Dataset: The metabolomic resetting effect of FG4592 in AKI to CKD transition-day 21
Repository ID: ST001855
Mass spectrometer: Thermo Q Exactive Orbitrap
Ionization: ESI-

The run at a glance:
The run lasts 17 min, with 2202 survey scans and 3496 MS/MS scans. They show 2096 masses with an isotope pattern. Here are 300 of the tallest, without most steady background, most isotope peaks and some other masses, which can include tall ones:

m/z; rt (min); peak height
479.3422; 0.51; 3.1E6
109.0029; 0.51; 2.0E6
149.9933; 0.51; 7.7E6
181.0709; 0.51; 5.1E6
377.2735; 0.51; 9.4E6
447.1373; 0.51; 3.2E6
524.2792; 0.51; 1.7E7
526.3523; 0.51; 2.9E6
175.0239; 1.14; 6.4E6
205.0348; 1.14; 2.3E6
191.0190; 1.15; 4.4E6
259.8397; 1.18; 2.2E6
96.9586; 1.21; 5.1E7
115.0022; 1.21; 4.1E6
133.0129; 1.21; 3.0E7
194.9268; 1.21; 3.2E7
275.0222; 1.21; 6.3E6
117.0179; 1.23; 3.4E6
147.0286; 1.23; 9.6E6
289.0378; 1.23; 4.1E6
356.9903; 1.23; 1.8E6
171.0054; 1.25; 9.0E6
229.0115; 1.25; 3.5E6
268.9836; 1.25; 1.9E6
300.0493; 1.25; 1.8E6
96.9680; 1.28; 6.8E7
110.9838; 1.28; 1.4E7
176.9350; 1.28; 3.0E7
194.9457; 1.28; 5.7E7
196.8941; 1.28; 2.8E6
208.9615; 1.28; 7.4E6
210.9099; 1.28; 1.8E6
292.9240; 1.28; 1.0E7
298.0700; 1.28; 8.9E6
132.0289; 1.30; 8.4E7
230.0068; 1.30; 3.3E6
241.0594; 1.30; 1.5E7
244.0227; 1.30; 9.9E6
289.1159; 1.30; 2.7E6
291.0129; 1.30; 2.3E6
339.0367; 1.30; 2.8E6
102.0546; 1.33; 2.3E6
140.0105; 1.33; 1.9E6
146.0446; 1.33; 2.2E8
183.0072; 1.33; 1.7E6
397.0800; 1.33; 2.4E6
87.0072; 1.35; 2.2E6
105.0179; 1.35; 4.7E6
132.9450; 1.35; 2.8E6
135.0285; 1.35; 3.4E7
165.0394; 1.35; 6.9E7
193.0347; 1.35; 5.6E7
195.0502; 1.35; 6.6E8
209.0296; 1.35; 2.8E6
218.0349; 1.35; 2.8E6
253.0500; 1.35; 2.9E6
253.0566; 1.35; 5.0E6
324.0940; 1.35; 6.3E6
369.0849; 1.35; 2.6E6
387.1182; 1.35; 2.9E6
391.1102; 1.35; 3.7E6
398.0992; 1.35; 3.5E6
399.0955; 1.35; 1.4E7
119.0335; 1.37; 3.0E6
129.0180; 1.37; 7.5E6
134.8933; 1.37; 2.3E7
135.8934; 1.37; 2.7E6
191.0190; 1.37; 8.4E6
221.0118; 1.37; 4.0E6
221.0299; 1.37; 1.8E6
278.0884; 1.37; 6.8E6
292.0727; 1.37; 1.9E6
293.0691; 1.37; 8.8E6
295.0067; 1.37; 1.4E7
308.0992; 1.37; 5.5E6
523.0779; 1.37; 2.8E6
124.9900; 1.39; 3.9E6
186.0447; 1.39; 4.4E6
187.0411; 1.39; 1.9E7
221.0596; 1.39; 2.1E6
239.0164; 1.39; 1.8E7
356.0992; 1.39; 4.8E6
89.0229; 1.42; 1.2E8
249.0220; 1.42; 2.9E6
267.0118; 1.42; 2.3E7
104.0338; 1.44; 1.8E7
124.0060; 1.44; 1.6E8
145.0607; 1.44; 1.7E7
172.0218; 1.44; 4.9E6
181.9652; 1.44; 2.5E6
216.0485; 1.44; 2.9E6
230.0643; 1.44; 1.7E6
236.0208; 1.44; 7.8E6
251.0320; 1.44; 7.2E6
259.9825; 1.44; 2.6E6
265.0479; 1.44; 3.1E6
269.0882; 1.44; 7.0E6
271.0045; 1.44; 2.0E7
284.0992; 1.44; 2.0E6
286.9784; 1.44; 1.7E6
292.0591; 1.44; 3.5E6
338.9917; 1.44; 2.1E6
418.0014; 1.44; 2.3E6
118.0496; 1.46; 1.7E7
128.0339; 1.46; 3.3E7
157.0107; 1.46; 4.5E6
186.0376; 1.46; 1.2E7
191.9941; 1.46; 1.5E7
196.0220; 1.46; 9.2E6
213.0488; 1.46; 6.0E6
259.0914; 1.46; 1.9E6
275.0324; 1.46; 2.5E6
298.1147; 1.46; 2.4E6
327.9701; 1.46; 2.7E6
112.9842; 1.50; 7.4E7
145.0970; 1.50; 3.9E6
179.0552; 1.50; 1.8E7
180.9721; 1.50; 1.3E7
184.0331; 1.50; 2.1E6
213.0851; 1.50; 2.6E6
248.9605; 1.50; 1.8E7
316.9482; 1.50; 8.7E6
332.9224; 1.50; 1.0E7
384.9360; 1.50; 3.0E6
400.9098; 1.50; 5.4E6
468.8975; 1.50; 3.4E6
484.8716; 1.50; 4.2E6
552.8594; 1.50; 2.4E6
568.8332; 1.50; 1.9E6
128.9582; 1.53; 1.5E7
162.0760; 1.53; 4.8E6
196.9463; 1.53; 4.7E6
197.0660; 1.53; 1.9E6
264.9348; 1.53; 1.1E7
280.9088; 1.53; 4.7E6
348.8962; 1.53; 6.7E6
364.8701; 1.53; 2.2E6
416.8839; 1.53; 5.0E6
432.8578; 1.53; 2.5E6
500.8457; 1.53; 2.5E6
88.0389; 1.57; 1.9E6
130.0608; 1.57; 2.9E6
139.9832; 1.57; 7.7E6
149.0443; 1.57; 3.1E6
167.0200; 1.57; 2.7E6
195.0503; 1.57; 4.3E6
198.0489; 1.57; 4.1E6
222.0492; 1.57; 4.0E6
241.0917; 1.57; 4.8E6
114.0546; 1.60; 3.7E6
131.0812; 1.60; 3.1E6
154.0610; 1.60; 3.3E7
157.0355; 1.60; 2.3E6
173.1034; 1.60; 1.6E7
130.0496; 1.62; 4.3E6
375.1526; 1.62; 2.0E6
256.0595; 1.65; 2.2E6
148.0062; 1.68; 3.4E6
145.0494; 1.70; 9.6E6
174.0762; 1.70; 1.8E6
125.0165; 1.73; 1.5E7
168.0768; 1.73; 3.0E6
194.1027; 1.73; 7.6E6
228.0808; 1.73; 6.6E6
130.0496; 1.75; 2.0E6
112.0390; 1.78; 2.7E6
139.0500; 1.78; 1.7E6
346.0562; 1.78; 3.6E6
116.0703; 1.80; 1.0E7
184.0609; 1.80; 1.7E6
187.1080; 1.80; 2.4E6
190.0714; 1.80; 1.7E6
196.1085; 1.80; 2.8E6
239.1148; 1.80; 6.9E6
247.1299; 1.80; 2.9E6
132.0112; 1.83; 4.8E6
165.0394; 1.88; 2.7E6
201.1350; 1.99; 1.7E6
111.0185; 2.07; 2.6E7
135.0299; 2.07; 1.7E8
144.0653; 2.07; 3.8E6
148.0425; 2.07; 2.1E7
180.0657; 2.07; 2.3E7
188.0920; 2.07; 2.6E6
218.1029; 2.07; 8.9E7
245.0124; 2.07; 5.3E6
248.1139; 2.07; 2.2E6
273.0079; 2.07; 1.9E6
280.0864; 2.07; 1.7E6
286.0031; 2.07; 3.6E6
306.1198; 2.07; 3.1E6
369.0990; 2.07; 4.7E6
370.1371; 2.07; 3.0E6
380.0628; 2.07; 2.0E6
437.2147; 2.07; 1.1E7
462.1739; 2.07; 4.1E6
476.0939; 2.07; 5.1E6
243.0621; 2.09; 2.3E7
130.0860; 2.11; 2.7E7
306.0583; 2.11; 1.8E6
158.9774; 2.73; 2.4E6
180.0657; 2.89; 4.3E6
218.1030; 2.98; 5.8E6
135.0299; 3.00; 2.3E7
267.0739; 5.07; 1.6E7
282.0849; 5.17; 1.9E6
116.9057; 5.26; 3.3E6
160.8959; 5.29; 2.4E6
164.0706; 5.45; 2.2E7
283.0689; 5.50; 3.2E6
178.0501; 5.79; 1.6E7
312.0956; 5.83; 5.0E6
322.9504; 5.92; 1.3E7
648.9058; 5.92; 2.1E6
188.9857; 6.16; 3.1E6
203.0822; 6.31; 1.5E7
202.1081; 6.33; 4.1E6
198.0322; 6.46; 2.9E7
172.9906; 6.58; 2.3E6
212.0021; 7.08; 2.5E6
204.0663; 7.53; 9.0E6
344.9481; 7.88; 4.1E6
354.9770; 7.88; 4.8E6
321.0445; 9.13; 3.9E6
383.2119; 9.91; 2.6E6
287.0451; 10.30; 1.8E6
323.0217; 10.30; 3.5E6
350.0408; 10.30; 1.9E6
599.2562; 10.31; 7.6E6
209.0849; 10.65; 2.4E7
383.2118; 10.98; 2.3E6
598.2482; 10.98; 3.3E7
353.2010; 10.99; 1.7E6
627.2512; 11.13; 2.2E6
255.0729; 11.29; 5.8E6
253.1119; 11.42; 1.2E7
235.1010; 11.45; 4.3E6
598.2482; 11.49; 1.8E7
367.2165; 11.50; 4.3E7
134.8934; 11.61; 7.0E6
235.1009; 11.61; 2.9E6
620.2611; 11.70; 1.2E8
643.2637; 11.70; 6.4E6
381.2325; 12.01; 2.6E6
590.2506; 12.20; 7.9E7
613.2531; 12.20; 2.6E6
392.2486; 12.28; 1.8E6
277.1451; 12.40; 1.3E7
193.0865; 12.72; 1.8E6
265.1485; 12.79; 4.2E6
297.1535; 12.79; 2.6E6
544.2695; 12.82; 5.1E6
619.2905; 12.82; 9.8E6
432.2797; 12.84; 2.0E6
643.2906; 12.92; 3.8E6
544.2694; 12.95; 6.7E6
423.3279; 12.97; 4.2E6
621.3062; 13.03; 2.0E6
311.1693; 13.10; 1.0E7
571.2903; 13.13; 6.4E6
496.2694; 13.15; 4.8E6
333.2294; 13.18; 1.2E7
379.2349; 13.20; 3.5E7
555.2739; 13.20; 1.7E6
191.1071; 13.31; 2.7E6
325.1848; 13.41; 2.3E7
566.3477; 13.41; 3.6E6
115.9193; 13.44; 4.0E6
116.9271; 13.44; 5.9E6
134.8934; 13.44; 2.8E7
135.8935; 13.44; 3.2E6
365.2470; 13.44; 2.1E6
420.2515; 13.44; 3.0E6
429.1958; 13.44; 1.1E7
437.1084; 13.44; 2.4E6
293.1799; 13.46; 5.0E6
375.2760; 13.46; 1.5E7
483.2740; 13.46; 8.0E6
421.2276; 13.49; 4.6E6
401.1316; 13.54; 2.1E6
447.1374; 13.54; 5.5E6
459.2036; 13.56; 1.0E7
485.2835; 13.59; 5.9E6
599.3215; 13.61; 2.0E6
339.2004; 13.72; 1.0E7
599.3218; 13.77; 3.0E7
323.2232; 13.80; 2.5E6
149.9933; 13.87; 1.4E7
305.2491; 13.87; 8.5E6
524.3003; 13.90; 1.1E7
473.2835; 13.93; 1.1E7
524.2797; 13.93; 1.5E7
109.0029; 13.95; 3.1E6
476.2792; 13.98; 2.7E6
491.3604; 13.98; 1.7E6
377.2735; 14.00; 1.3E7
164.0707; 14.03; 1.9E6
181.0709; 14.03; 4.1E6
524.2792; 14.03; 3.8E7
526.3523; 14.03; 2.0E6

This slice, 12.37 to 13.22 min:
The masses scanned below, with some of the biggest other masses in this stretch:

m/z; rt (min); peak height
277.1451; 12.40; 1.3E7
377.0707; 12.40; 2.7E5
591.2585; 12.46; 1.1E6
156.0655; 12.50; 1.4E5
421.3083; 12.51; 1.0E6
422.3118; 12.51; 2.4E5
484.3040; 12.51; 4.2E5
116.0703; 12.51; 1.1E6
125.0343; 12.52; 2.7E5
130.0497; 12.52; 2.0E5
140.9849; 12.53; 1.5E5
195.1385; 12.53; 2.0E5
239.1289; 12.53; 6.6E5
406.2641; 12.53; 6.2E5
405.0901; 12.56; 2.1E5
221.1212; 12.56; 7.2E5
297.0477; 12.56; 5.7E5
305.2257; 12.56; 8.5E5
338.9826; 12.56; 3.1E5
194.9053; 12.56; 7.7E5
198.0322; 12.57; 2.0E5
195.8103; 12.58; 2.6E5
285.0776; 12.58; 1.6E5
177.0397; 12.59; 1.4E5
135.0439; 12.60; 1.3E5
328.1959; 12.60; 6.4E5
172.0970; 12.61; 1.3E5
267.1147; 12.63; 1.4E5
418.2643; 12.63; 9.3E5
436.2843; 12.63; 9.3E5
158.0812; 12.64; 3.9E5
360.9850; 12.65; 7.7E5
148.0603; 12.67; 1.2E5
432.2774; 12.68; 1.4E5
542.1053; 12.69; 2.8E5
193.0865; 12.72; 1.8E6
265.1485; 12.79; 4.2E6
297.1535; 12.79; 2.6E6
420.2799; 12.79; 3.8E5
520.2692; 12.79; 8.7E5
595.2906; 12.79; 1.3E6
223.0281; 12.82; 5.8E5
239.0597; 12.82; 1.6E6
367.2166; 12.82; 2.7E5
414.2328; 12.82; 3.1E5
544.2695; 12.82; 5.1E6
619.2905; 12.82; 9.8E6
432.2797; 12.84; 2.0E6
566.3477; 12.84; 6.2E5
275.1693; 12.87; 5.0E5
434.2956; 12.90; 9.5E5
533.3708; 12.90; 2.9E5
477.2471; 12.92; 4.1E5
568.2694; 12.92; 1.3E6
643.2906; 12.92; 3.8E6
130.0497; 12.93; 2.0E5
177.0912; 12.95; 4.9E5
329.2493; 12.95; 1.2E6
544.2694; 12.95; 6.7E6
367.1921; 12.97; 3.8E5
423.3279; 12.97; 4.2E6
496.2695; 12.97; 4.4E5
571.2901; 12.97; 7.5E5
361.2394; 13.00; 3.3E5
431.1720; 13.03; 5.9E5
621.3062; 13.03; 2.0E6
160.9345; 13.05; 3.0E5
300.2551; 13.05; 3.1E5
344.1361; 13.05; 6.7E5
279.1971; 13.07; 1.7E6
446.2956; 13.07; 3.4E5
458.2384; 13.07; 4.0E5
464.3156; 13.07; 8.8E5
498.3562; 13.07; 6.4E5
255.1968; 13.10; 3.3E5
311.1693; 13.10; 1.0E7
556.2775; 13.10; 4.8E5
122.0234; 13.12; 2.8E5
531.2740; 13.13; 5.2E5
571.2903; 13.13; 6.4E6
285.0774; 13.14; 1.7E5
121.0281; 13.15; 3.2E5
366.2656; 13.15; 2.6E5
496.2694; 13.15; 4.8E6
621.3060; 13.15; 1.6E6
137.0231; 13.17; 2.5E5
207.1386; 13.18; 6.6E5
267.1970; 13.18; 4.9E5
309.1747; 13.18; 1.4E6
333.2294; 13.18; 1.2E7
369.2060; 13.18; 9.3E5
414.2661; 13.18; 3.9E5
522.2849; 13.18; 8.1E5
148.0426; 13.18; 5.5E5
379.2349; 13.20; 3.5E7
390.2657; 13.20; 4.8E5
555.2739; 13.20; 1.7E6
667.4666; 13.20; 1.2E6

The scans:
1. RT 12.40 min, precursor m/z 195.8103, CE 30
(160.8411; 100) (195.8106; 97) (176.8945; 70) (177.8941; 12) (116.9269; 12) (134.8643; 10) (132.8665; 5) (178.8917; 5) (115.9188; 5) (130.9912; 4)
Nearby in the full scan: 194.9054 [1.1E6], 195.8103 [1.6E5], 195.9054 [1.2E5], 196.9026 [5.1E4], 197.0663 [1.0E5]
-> Reads as inorganic or metal-containing ion. (p = 0.80) The spectrum may be mixed.

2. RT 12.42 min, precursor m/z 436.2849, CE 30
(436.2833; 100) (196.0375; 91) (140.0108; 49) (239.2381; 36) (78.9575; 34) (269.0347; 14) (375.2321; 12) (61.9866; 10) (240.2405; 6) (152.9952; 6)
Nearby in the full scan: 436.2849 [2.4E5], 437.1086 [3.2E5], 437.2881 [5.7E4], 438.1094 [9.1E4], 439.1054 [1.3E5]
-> Ion formula C21H43NO6P-; adduct and structure open. (p = 1.00). Likely class: Glycerophospholipids.
Fragment ions:
- 436.2833: C21H43NO6P- precursor
- 239.2381: C16H31O-
- 152.9952: C3H6O5P-
- 140.0108: C2H7NO4P-
- 78.9575: O3P-

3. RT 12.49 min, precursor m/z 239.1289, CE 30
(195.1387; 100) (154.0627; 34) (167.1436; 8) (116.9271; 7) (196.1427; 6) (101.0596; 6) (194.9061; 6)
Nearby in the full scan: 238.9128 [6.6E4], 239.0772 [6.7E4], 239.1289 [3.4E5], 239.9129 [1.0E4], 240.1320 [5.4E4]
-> C13H19O4-; most likely C13H20O4 as [M-H]-. No structure assigned. (p = 0.98).
Candidates for C13H20O4 [M-H]-, with the chance of each:
- CC(C)CC(=O)C1=C(O)C(CC(C)C)OC1=O 0.07
- CC(C)(C)C(=O)C1(O)OC(=O)C=C1C(C)(C)C (in silico) 0.07
- something else 0.86
Fragment ions:
- 195.1387: C12H19O2- (CO2 lost)
- 167.1436: C11H19O- (C2O3 lost)
- 101.0596: C5H9O2-

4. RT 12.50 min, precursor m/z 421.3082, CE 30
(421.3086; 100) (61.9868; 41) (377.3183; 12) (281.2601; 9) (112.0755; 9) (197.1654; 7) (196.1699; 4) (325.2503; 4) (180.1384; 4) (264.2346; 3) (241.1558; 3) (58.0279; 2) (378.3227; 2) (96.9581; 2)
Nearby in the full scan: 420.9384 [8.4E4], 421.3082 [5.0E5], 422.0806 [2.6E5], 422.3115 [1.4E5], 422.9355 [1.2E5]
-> Precursor loses CO2 to 377.3183. Formula candidates: C24H41N2O4-, score 0.22. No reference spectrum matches.

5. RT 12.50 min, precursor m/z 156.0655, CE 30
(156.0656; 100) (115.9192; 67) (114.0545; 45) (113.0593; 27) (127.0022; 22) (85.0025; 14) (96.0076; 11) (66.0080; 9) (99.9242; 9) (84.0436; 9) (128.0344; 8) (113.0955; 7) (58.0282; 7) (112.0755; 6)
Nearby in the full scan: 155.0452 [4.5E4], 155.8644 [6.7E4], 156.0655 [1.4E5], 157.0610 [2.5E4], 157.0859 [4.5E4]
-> Tentative composition C7H10NO3-.

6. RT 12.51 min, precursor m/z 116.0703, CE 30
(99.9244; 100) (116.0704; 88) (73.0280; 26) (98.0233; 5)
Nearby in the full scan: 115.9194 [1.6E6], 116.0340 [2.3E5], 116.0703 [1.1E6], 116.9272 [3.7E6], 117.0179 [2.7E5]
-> Ion formula C5H10NO2-; adduct and structure open. The spectrum may be mixed.

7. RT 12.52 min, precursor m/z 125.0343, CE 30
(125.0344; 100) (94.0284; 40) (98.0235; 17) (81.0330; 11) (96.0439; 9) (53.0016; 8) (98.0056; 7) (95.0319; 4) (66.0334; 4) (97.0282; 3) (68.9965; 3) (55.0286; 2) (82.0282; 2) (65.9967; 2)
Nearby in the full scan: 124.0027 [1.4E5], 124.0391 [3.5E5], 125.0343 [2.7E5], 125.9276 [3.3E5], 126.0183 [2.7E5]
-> C5H5N2O2-; most likely C5H6N2O2 as [M-H]-. No structure assigned.

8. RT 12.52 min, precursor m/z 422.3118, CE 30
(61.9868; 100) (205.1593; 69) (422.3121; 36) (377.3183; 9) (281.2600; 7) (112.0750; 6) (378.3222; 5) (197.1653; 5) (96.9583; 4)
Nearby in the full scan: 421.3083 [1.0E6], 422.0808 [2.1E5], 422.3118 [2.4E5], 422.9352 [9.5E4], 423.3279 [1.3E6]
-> Formula candidates: C21H44NO7-, score 0.69. Under C21H44NO7-: peaks explained: 378.3222 C20H44NO5-, 205.1593 C14H21O-, 112.0750 C6H10NO-. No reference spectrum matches. The spectrum may be mixed.

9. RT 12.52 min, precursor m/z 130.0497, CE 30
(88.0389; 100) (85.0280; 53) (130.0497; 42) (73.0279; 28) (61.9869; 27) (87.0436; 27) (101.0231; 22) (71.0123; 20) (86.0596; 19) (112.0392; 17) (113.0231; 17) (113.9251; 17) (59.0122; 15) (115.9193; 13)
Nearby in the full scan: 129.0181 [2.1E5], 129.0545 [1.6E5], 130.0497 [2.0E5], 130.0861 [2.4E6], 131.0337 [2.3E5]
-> Ion formula C5H8NO3-; adduct and structure open. (p = 1.00).
Fragment ions:
- 130.0497: C5H8NO3- precursor
- 113.0231: C5H5O3- (NH3 lost)
- 112.0392: C5H6NO2- (H2O lost)
- 101.0231: C4H5O3- (CH3N lost)
- 88.0389: C3H6NO2- (C2H2O lost)
- 87.0436: C4H7O2- (HNCO lost)
- 86.0596: C4H8NO- (CO2 lost)
- 85.0280: C4H5O2- (CH3NO lost)
- 73.0279: C3H5O2- (C2H3NO lost)
- 71.0123: C3H3O2- (C2H5NO lost)
- 59.0122: C2H3O2- (C3H5NO lost)

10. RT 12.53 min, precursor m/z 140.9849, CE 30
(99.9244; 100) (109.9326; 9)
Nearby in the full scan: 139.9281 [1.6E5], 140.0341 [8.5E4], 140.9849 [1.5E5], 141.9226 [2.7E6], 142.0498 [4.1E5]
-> Reads as inorganic or metal-containing ion. (p = 0.80)

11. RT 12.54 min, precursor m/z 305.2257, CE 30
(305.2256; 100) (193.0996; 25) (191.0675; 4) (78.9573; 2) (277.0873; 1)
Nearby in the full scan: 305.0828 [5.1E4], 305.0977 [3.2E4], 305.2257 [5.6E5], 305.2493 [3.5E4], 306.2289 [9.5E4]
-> Formula candidates: C23H29-, score 0.75. Top candidate: [M-H]- of C23H30. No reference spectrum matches.

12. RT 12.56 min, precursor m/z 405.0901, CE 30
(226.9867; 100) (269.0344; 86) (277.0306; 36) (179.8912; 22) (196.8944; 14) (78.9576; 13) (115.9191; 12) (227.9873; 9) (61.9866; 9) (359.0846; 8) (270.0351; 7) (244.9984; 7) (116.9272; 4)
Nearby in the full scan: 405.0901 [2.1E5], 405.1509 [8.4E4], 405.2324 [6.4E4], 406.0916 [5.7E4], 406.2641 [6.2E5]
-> Formula candidates: C19H15F2N2O6-, score 0.14. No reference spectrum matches.

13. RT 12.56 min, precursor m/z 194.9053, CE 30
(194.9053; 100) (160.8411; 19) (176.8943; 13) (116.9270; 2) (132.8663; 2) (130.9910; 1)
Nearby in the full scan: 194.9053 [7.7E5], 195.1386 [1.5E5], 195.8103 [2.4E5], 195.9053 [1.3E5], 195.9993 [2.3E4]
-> Reads as inorganic or metal-containing ion. (p = 0.80)

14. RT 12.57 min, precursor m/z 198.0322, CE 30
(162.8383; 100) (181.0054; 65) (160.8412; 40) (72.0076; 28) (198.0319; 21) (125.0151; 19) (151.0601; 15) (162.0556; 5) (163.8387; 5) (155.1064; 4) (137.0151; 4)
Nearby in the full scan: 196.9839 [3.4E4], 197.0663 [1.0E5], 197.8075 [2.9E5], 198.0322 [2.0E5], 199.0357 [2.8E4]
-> Tentative composition C9H9ClNO2-. The call may need more than this one scan. The spectrum may be mixed.

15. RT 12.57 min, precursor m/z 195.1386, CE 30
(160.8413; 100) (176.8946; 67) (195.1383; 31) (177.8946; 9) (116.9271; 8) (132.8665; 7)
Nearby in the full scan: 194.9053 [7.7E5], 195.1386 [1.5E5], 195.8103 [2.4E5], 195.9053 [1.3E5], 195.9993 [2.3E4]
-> Elutes with scan 3, which has this ion among its fragments, so it may be a piece formed before the scan. Without that clue: Tentative composition C12H19O2-. The spectrum may be mixed.

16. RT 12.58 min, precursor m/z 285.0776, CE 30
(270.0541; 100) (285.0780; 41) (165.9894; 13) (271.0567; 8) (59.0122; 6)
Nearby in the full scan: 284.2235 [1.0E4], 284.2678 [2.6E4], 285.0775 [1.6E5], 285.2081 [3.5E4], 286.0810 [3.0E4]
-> Likely iron adduct ion: FeC13H20NONa-. (p = 0.64)

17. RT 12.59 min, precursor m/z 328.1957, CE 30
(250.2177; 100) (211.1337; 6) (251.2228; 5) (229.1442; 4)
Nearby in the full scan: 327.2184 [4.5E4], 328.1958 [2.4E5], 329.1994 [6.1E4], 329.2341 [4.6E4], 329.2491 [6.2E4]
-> Formula candidates: C17H30NO3S-, score 0.41. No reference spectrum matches.

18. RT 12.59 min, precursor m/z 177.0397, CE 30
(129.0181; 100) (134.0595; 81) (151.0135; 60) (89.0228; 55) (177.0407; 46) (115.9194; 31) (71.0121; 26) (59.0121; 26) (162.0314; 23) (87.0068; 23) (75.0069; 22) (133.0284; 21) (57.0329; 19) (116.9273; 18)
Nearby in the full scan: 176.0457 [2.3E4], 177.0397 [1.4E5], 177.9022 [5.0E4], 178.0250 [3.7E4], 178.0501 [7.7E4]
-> Ion formula C6H9O6-; adduct and structure open. (p = 0.99).
Fragment ions:
- 177.0407: C6H9O6- precursor
- 129.0181: C5H5O4- (CH4O2 lost)
- 89.0228: C3H5O3- (C3H4O3 lost)
- 87.0068: C3H3O3- (C3H6O3 lost)
- 75.0069: C2H3O3-
- 71.0121: C3H3O2-
- 59.0121: C2H3O2-
- 57.0329: C3H5O-

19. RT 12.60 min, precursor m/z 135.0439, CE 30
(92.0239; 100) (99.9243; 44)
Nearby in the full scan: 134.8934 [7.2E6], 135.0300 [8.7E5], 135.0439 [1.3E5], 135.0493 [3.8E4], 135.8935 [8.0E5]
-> C8H7O2-; most likely C8H8O2 as [M-H]-. No structure assigned. (p = 0.86) The spectrum may be mixed.
Candidates for C8H8O2 [M-H]-, with the chance of each:
- Phenylacetic acid, O=C(O)Cc1ccccc1 0.12
- 4-Hydroxyacetophenone, CC(=O)c1ccc(O)cc1 0.07
- 3-Hydroxyacetophenone, CC(=O)c1cccc(O)c1 0.06
- CC(O)=C1C=CC=CC1=O 0.04
- 4-Methylbenzoic acid, Cc1ccc(C(=O)O)cc1 0.03
- something else 0.68

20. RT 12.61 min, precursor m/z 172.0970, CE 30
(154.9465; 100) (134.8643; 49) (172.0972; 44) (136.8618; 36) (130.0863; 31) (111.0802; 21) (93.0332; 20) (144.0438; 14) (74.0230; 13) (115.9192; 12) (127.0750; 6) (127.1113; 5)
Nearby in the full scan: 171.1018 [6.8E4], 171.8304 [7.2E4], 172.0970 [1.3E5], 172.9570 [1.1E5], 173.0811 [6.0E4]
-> C8H14NO3-; most likely C8H15NO3 as [M-H]-. No structure assigned. Much of the strong signal is not assigned to this ion. The spectrum may be mixed.

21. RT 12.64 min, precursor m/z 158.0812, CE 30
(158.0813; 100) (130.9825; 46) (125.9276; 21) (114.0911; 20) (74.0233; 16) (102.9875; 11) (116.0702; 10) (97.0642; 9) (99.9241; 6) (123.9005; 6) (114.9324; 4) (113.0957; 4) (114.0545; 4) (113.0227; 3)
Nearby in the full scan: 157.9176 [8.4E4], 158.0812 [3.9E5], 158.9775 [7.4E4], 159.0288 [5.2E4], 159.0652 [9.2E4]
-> Tentative composition C7H12NO3-.

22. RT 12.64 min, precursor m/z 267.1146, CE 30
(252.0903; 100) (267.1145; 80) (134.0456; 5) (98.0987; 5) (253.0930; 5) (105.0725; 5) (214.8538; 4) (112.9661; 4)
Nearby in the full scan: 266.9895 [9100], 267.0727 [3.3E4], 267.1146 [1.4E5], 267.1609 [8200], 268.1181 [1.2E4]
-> Formula candidates: C16H15N2O2-, score 0.20. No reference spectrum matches.

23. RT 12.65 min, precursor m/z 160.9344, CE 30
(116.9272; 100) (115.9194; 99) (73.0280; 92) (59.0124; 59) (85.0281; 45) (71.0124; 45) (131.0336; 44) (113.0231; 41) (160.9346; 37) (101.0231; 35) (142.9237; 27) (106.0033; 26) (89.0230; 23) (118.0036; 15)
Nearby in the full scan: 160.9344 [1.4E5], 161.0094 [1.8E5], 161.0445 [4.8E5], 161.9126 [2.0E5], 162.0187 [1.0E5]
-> No formula scored well. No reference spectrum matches. The spectrum may be mixed.

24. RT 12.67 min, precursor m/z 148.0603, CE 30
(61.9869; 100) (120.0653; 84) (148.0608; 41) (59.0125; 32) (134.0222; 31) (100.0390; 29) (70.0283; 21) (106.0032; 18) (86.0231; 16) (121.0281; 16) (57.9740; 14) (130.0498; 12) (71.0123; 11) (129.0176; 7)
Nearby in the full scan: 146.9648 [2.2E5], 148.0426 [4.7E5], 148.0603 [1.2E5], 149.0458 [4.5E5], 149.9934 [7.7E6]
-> Tentative composition C5H10NO4-. (p = 0.53) The spectrum may be mixed.
Fragment ions:
- 148.0608: C5H10NO4- precursor
- 130.0498: C5H8NO3- (H2O lost)
- 120.0653: C4H10NO3- (CO lost)
- 100.0390: C4H6NO2- (CH4O2 lost)
- 86.0231: C3H4NO2- (C2H6O2 lost)
- 71.0123: C3H3O2- (C2H7NO2 lost)
- 70.0283: C3H4NO- (C2H6O3 lost)
- 59.0125: C2H3O2- (C3H7NO2 lost)

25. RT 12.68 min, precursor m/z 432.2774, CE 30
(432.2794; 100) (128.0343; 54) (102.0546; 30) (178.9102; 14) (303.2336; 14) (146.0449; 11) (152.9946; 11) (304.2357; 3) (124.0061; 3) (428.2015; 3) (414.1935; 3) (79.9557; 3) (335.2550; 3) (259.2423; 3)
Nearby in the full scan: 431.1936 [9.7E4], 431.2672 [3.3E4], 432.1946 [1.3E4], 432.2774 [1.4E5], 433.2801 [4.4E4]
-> Precursor loses C5H7NO3 to 303.2336. Fragments with one fitting formula: 102.0546 C4H8NO2-. Formula candidates: C22H42NO5S-, score 0.24. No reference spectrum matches.

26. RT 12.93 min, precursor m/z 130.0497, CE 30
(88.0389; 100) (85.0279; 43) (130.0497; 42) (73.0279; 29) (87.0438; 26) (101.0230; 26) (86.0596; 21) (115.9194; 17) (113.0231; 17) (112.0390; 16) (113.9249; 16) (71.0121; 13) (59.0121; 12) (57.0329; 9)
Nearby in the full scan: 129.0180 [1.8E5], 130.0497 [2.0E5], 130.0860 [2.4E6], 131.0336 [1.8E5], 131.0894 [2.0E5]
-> C5H8NO3-; most likely C5H9NO3 as [M-H]-. No structure assigned. (p = 0.90) The spectrum may be mixed.
Fragment ions:
- 130.0497: C5H8NO3- precursor
- 113.0231: C5H5O3- (NH3 lost)
- 112.0390: C5H6NO2- (H2O lost)
- 101.0230: C4H5O3- (CH3N lost)
- 88.0389: C3H6NO2- (C2H2O lost)
- 87.0438: C4H7O2- (HNCO lost)
- 86.0596: C4H8NO- (CO2 lost)
- 85.0279: C4H5O2- (CH3NO lost)
- 73.0279: C3H5O2- (C2H3NO lost)
- 71.0121: C3H3O2- (C2H5NO lost)
- 59.0121: C2H3O2- (C3H5NO lost)
- 57.0329: C3H5O- (C2H3NO2 lost)

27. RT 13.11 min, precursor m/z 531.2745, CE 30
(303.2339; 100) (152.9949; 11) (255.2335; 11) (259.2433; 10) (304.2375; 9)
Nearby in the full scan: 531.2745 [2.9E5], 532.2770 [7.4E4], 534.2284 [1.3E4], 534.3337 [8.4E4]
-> Ion formula C26H44O9P-; adduct and structure open.

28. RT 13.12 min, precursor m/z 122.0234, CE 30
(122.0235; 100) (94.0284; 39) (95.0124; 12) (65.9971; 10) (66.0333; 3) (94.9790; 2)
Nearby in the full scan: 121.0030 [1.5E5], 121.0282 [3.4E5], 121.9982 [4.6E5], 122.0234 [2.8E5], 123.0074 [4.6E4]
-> C6H4NO2-; most likely C6H5NO2 as [M-H]-. No structure assigned. (p = 0.89) The spectrum may be mixed.
Fragment ions:
- 122.0235: C6H4NO2- precursor
- 95.0124: C5H3O2- (HCN lost)
- 94.0284: C5H4NO- (CO lost)
- 66.0333: C4H4N- (C2O2 lost)
- 65.9971: C3NO- (C3H4O lost)

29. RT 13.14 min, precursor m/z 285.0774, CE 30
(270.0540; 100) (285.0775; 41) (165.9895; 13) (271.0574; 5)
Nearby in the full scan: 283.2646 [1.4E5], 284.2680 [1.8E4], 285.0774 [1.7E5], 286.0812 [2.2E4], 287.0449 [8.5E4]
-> Likely iron adduct ion: FeC13H20NONa-. (p = 0.64)

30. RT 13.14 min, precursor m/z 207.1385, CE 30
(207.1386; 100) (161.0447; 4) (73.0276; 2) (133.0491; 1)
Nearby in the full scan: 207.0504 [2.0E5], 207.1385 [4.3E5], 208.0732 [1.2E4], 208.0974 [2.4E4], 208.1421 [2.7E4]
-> Ion formula C13H19O2-; adduct and structure open. A better scan would help confirm this.

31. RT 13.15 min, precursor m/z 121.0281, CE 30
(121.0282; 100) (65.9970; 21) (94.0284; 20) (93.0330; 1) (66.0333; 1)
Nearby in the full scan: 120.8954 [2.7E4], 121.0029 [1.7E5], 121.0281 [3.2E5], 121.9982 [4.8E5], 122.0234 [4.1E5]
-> Tentative composition C7H5O2-.

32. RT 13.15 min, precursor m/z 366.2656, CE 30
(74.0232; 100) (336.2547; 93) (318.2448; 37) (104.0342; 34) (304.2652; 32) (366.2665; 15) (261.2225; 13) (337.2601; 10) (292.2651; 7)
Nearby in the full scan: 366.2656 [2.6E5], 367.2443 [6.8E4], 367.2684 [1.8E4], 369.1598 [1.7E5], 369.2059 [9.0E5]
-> A weak lead: FA 18:2 amide of serine, C21H37NO4, [M-H]-. (p = 0.60).
Fragment ions:
- 336.2547: C20H34NO3- (CH2O lost)
- 261.2225: C18H29O-
- 104.0342: C3H6NO3-
- 74.0232: C2H4NO2-

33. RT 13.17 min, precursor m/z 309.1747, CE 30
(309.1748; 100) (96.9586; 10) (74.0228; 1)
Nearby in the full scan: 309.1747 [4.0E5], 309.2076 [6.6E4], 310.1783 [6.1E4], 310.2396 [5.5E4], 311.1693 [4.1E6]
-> [M-H]- of C14H30O5S; probably C12-ae1s (tentative), CCCCCCCCCCCCOCCOS(=O)(=O)O or a near isomer. (p = 0.76). Likely class: Organic sulfuric acids and derivatives. A better scan would help confirm this.
Fragment ions:
- 96.9586: HO4S-

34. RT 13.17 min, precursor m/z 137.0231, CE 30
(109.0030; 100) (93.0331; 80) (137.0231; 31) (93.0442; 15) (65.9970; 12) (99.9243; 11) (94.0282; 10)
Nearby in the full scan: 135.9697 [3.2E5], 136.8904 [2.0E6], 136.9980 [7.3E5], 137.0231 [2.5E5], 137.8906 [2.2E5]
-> C7H5O3-; most likely C7H6O3 as [M-H]-. No structure assigned. The spectrum may be mixed.

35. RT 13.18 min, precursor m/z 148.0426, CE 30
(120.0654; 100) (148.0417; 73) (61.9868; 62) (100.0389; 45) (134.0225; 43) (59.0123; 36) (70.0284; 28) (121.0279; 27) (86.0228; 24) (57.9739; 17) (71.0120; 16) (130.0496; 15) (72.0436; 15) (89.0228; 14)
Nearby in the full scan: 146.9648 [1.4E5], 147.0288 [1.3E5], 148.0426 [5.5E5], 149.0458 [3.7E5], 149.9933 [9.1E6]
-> Precursor loses CH4S to 100.0389. Fragments with one fitting formula: 86.0228 C3H4NO2-, 72.0436 C3H6NO-, 71.0120 C3H3O2-, 70.0284 C3H4NO-, 59.0123 C2H3O2-. No formula scored well. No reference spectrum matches.

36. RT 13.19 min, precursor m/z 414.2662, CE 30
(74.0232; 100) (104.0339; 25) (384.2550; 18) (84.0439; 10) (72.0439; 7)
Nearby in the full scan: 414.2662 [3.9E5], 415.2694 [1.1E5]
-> Probably FA 22:6 amide of serine, C25H37NO4, as [M-H]-. (p = 0.85).
Fragment ions:
- 384.2550: C24H34NO3- (CH2O lost)
- 104.0339: C3H6NO3-
- 84.0439: C4H6NO-
- 74.0232: C2H4NO2-
- 72.0439: C3H6NO-

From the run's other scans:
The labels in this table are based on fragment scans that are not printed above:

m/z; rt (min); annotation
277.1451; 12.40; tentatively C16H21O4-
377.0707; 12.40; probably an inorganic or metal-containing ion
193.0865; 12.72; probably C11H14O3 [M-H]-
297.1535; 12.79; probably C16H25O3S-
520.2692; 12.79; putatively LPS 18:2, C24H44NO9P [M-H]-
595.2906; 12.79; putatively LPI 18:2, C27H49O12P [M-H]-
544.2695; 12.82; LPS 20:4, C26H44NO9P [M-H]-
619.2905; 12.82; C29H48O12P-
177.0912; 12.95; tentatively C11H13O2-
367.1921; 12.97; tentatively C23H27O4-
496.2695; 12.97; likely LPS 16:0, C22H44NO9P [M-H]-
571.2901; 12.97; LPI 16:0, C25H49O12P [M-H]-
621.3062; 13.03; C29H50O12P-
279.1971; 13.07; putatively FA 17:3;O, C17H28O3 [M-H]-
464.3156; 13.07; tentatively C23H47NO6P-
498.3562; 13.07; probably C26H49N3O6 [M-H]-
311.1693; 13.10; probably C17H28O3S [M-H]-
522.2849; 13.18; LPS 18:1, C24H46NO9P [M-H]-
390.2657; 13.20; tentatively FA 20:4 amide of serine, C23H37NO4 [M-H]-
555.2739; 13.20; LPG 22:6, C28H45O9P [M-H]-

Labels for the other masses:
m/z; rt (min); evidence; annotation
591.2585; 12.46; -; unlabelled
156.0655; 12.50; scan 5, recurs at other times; tentatively C7H10NO3- (perhaps background, or a peak's tail)
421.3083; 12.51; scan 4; unlabelled
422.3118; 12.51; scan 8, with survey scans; probably an isotope peak of 421.3083
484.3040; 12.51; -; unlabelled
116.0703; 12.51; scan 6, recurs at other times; probably C5H10NO2- (the spectrum may be mixed) (perhaps background, or a peak's tail)
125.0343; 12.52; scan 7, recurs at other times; probably C5H6N2O2 [M-H]- (perhaps background, or a peak's tail)
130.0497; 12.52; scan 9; C5H8NO3-
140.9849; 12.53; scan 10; probably an inorganic or metal-containing ion
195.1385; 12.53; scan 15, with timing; C12H19O2-, probably an in-source fragment of the molecule that gives 239.1289 (C13H20O4)
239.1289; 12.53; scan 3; probably C13H20O4 [M-H]-
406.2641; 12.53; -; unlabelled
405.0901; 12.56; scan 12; unlabelled
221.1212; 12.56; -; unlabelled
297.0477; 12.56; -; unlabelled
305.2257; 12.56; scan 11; unlabelled
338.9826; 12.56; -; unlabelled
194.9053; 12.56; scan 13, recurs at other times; probably an inorganic or metal-containing ion (perhaps background, or a peak's tail)
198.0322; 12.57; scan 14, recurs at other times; tentatively C9H9ClNO2- (the spectrum may be mixed) (perhaps background, or a peak's tail)
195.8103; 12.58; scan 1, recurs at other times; probably an inorganic or metal-containing ion (perhaps background, or a peak's tail)
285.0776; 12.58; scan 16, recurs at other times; probably an iron adduct ion (perhaps background, or a peak's tail)
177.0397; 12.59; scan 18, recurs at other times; C6H9O6- (perhaps background, or a peak's tail)
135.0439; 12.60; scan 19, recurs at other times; probably C8H8O2 [M-H]- (the spectrum may be mixed) (perhaps background, or a peak's tail)
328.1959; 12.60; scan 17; unlabelled
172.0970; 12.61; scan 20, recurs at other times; probably C8H15NO3 [M-H]- (the spectrum may be mixed) (perhaps background, or a peak's tail)
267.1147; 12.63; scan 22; unlabelled
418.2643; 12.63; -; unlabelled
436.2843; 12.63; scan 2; C21H43NO6P-
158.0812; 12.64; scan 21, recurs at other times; tentatively C7H12NO3- (perhaps background, or a peak's tail)
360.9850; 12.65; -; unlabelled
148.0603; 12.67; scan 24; tentatively C5H10NO4- (the spectrum may be mixed)
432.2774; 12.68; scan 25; unlabelled
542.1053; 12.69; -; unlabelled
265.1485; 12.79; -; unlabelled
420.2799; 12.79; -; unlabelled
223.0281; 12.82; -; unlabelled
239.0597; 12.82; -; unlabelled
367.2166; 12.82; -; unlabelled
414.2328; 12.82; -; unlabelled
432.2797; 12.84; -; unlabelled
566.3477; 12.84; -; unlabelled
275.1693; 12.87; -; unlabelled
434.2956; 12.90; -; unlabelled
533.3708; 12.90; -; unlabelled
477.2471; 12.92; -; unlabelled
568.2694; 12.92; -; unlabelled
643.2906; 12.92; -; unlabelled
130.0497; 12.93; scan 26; probably C5H9NO3 [M-H]- (the spectrum may be mixed)
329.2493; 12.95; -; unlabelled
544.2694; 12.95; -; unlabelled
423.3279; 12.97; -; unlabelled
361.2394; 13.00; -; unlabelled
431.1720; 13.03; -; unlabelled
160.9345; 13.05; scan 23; unlabelled
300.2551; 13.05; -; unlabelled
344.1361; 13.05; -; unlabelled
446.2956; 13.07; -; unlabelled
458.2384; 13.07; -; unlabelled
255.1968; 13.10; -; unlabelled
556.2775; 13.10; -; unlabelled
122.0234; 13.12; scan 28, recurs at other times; probably C6H5NO2 [M-H]- (the spectrum may be mixed) (perhaps background, or a peak's tail)
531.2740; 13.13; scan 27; probably C26H44O9P-
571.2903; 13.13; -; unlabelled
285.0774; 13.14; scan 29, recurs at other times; probably an iron adduct ion (perhaps background, or a peak's tail)
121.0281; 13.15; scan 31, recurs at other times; tentatively C7H5O2- (perhaps background, or a peak's tail)
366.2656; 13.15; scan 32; tentatively FA 18:2 amide of serine, C21H37NO4 [M-H]-
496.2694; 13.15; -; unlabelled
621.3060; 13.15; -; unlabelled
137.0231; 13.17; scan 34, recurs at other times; probably C7H6O3 [M-H]- (the spectrum may be mixed) (perhaps background, or a peak's tail)
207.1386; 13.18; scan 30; probably C13H19O2-
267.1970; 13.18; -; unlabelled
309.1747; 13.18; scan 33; likely C12-ae1s (tentative) or an isomer, C14H30O5S [M-H]-, usually a lab contaminant
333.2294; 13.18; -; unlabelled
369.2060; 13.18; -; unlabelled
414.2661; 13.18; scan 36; likely FA 22:6 amide of serine, C25H37NO4 [M-H]-
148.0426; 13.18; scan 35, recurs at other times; unlabelled (perhaps background, or a peak's tail)
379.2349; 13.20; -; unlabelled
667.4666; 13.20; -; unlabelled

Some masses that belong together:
- At 12.53 min, 2 masses probably come from one molecule, C13H20O4: 239.1289 [M-H]- and 195.1385 fragment.